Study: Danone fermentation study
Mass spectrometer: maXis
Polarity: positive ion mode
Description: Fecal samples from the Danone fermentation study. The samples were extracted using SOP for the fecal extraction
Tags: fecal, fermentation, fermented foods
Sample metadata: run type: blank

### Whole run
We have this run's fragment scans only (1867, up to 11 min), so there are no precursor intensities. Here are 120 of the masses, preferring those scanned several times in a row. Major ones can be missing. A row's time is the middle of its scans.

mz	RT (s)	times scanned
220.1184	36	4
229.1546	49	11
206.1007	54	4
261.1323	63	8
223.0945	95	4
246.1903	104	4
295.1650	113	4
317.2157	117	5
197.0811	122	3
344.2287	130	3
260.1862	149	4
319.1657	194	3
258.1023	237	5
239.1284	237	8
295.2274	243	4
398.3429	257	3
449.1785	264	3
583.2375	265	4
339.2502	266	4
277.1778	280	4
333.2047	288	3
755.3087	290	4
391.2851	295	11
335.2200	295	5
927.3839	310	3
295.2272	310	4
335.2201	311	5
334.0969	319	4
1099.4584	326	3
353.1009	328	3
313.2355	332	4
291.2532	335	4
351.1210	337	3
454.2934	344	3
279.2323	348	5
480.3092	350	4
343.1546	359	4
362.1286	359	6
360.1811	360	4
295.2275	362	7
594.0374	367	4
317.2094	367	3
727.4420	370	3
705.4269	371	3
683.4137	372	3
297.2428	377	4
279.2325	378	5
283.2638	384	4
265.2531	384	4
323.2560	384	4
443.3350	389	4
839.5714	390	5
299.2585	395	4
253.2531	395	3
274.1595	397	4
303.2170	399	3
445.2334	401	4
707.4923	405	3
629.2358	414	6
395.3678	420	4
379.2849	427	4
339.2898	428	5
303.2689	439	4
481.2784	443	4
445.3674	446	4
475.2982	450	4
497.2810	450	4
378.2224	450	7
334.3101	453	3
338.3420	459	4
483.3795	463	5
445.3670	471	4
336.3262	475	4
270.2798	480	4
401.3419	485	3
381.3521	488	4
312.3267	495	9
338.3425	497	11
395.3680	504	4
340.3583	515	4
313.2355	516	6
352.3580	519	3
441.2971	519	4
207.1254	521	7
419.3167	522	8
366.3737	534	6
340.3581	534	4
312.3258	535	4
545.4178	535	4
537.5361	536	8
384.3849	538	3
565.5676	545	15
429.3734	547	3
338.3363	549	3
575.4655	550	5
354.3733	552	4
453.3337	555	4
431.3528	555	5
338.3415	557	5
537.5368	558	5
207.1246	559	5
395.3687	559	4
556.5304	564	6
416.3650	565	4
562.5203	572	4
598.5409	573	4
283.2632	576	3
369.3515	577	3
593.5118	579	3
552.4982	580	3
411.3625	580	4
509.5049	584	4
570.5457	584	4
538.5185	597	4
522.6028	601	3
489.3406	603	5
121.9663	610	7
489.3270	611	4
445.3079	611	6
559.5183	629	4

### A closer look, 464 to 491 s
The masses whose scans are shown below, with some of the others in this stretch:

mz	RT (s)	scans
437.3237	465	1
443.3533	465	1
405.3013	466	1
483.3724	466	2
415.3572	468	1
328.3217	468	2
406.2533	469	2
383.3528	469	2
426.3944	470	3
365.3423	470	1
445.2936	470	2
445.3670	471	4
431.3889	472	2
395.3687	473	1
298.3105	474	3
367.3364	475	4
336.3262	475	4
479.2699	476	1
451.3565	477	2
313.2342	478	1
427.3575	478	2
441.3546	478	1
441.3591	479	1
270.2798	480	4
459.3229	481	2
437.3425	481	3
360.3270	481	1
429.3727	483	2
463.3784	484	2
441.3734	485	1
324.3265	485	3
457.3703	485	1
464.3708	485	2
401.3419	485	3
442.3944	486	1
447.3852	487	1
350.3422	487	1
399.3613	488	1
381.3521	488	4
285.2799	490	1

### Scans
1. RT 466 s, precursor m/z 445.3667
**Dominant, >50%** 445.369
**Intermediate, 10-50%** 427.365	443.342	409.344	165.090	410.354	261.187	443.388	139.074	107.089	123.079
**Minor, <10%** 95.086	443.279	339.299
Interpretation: Best ion formula, uncertain: C29H49O3+. This scan alone may not settle the call.

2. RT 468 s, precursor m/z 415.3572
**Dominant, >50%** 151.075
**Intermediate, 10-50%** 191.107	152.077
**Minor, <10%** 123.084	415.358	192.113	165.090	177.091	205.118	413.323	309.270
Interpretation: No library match. Formula candidates: C28H47O2+, score 0.72. The first would be C28H46O2 as [M+H]+.

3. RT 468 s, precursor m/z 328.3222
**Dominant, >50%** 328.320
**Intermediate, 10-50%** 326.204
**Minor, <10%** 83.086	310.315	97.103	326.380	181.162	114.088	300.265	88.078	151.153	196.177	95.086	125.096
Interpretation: Best ion formula, uncertain: C20H42NO2+.

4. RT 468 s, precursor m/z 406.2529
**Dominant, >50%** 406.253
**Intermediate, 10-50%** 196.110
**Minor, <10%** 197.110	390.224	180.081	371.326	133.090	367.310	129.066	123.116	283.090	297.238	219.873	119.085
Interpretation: Best ion formula, uncertain: C30H32N+.

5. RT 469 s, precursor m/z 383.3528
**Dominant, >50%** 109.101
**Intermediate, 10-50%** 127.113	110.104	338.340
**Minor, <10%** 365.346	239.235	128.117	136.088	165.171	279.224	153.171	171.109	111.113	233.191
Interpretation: Ion C24H47O3+, likely [M+H]+ of C24H46O3; structure open. Confidence 0.81.

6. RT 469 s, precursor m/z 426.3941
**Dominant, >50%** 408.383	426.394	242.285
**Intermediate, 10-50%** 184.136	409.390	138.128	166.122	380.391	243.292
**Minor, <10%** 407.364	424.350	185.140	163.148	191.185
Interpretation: Best ion formula, uncertain: C26H52NO3+. This scan alone may not settle the call. Confidence 0.70.

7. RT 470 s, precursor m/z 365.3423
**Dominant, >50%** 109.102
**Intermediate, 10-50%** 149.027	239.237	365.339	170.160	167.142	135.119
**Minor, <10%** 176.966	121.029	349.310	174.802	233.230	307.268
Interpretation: Appears at about the same time as scan 5, and the two masses fit one molecule, C24H46O3, as [M+H]+ there and [M+H-H2O]+ here. That would make the ion C24H45O2+.

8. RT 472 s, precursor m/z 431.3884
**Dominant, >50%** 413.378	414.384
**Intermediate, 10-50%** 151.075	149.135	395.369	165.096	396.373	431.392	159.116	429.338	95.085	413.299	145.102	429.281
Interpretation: Peaks explained: 413.378 C29H49O+, 395.369 C29H47+, 151.075 C9H11O2+. The ion is C29H51O2+.

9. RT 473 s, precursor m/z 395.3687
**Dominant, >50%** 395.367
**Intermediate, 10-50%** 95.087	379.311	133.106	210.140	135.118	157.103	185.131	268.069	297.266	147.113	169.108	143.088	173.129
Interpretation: Best ion formula, uncertain: C29H47+. Another ion of the same compound would help confirm this.

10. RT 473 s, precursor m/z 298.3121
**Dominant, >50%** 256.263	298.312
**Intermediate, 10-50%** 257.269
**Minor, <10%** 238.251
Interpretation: Best ion formula, uncertain: C19H40NO+. This scan alone may not settle the call. Confidence 0.78.

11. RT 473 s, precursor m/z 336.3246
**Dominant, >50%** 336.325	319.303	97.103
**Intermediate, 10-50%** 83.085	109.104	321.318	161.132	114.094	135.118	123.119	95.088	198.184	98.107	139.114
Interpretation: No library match. No formula scored well. By mass alone: 83.085 C6H11+.

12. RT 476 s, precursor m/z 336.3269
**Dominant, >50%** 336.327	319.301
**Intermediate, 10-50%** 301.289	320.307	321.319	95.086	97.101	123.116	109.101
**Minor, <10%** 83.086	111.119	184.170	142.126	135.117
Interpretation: Fragment formulas: 319.301 C22H39O+, 301.289 C22H37+, 95.086 C7H11+. The ion is C22H42NO+. Confidence 0.99.

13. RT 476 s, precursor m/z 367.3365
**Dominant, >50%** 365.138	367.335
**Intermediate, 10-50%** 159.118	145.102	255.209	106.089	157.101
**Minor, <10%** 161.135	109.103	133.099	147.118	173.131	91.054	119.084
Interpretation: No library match. No formula scored well. By mass alone: 159.118 C12H15+, 147.118 C11H15+, 145.102 C11H13+, 91.054 C7H7+.

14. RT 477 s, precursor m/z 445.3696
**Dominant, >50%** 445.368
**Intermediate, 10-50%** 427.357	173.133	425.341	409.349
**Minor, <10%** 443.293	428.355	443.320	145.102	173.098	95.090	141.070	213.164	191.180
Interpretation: Fragment formulas: 427.357 C29H47O2+, 409.349 C29H45O+, 213.164 C16H21+, 173.133 C13H17+, 145.102 C11H13+, 141.070 C11H9+. Best ion formula, uncertain: C29H49O3+.

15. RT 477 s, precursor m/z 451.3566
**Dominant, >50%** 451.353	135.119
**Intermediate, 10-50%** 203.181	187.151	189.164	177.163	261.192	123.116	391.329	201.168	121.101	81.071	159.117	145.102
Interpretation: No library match. No formula scored well. By mass alone: 159.117 C12H15+, 145.102 C11H13+, 121.101 C9H13+, 81.071 C6H9+.

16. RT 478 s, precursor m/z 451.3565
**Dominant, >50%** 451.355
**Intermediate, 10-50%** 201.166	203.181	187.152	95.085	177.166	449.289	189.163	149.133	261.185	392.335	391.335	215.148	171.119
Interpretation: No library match. No formula scored well. Losses from the precursor: C2H4O2 to 391.335. By mass alone: 149.133 C11H17+, 95.085 C7H11+.

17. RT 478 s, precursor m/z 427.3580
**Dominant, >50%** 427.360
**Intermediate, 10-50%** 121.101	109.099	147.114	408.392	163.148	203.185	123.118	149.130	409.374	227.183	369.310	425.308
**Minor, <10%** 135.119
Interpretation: The ion is C29H47O2+.

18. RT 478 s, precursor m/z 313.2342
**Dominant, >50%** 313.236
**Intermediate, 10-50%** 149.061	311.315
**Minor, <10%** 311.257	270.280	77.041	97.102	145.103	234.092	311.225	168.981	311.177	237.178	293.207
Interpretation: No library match. No formula scored well. By mass alone: 97.102 C7H13+.

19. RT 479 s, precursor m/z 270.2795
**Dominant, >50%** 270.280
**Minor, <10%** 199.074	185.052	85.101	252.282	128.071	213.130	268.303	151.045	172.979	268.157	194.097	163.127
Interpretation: Best ion formula, uncertain: C17H36NO+. This scan alone may not settle the call.

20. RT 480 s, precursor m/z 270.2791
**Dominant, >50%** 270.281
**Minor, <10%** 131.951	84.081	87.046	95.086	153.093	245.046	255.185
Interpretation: Best ion formula, uncertain: C17H36NO+. This scan alone may not settle the call.

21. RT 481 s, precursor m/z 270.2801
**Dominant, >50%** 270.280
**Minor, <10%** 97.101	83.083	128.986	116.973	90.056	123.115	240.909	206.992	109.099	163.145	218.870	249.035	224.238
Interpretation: Best ion formula, uncertain: C17H36NO+.

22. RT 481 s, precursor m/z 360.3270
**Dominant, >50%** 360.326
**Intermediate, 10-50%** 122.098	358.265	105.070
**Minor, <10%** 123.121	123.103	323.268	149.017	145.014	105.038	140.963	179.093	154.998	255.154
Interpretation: Ion C24H42NO+, likely [M+H]+ of C24H41NO; structure open.

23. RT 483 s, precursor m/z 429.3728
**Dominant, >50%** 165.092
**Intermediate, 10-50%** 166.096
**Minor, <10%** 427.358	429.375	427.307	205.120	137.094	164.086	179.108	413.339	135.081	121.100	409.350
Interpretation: Best ion formula, uncertain: C29H49O2+. This scan alone may not settle the call. Confidence 0.82.

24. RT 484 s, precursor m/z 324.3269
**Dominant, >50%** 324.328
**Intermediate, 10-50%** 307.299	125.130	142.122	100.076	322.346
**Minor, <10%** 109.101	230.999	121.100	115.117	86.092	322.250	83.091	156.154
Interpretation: Best ion formula, uncertain: C21H42NO+. This scan alone may not settle the call.

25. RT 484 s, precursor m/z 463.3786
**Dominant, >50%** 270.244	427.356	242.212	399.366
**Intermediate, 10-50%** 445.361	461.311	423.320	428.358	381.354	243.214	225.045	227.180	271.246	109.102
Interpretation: Best ion formula, uncertain: C29H51O4+.

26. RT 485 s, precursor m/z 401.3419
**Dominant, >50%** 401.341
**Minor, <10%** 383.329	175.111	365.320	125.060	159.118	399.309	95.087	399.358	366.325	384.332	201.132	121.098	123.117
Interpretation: Assigned ions: 159.118 C12H15+, 125.060 C7H9O2+, 123.117 C9H15+. The ion is C27H45O2+.

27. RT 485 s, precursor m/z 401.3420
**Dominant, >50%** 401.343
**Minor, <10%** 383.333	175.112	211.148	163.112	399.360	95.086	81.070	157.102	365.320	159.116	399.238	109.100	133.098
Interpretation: Peaks explained: 383.333 C27H43O+, 211.148 C16H19+, 175.112 C12H15O+, 163.112 C11H15O+. The ion is C27H45O2+.

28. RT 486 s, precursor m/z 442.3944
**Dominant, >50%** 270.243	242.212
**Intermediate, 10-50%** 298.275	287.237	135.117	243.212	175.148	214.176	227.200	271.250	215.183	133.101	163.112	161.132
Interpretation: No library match. No formula scored well. By mass alone: 135.117 C10H15+, 133.101 C10H13+.

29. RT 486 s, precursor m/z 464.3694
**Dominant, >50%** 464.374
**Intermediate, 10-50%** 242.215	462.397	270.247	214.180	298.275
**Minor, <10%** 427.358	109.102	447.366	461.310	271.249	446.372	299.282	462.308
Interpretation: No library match. No formula scored well. By mass alone: 109.102 C8H13+.

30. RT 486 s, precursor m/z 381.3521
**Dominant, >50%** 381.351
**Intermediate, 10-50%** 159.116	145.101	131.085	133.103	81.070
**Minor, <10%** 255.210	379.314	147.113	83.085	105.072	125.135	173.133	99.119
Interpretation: The ion is C28H45+. This scan alone may not settle the call.

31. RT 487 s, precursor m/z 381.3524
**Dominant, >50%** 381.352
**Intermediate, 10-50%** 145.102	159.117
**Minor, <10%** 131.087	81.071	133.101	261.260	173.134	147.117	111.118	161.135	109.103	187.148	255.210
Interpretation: Best ion formula, uncertain: C28H45+. Confidence 0.67.

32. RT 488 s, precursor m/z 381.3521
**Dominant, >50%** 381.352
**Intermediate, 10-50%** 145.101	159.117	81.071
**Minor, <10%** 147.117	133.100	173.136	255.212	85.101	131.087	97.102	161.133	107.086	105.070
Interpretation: The ion is C28H45+. Confidence 0.97. Likely class: Steroids and steroid derivatives.

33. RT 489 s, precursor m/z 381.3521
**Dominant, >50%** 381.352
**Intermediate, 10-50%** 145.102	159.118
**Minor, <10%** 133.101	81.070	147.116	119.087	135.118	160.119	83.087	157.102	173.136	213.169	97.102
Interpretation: Best ion formula, uncertain: C28H45+.

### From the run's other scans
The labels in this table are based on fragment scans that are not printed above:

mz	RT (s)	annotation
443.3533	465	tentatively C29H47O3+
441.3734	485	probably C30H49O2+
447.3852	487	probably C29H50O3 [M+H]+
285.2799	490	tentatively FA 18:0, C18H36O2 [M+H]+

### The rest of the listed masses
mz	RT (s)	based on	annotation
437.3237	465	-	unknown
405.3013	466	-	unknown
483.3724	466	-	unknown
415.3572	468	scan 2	unknown
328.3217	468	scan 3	tentatively C20H42NO2+
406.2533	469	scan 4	tentatively C30H32N+
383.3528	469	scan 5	probably C24H46O3 [M+H]+
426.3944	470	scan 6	tentatively C26H52NO3+
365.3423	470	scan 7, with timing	probably [M+H-H2O]+ of the molecule that gives 383.3528 (C24H46O3)
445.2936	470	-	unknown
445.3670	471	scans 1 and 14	tentatively C29H49O3+
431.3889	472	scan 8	probably C29H51O2+
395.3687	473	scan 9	tentatively C29H47+
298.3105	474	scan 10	tentatively C19H40NO+
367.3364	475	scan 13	unknown
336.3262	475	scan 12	C22H42NO+
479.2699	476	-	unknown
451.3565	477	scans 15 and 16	unknown
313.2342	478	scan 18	unknown
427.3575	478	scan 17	probably C29H47O2+
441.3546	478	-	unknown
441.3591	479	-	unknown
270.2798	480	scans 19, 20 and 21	tentatively C17H36NO+
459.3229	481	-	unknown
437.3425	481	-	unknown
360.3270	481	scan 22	probably C24H41NO [M+H]+
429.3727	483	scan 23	tentatively C29H49O2+
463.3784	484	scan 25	tentatively C29H51O4+
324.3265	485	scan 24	tentatively C21H42NO+
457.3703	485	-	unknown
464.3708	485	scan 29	unknown
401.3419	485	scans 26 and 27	probably C27H45O2+
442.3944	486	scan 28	unknown
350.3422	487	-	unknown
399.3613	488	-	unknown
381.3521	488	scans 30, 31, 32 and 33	probably C28H45+

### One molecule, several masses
- At 469 s, 2 masses probably come from one molecule, C24H46O3: 383.3528 [M+H]+ and 365.3423 [M+H-H2O]+.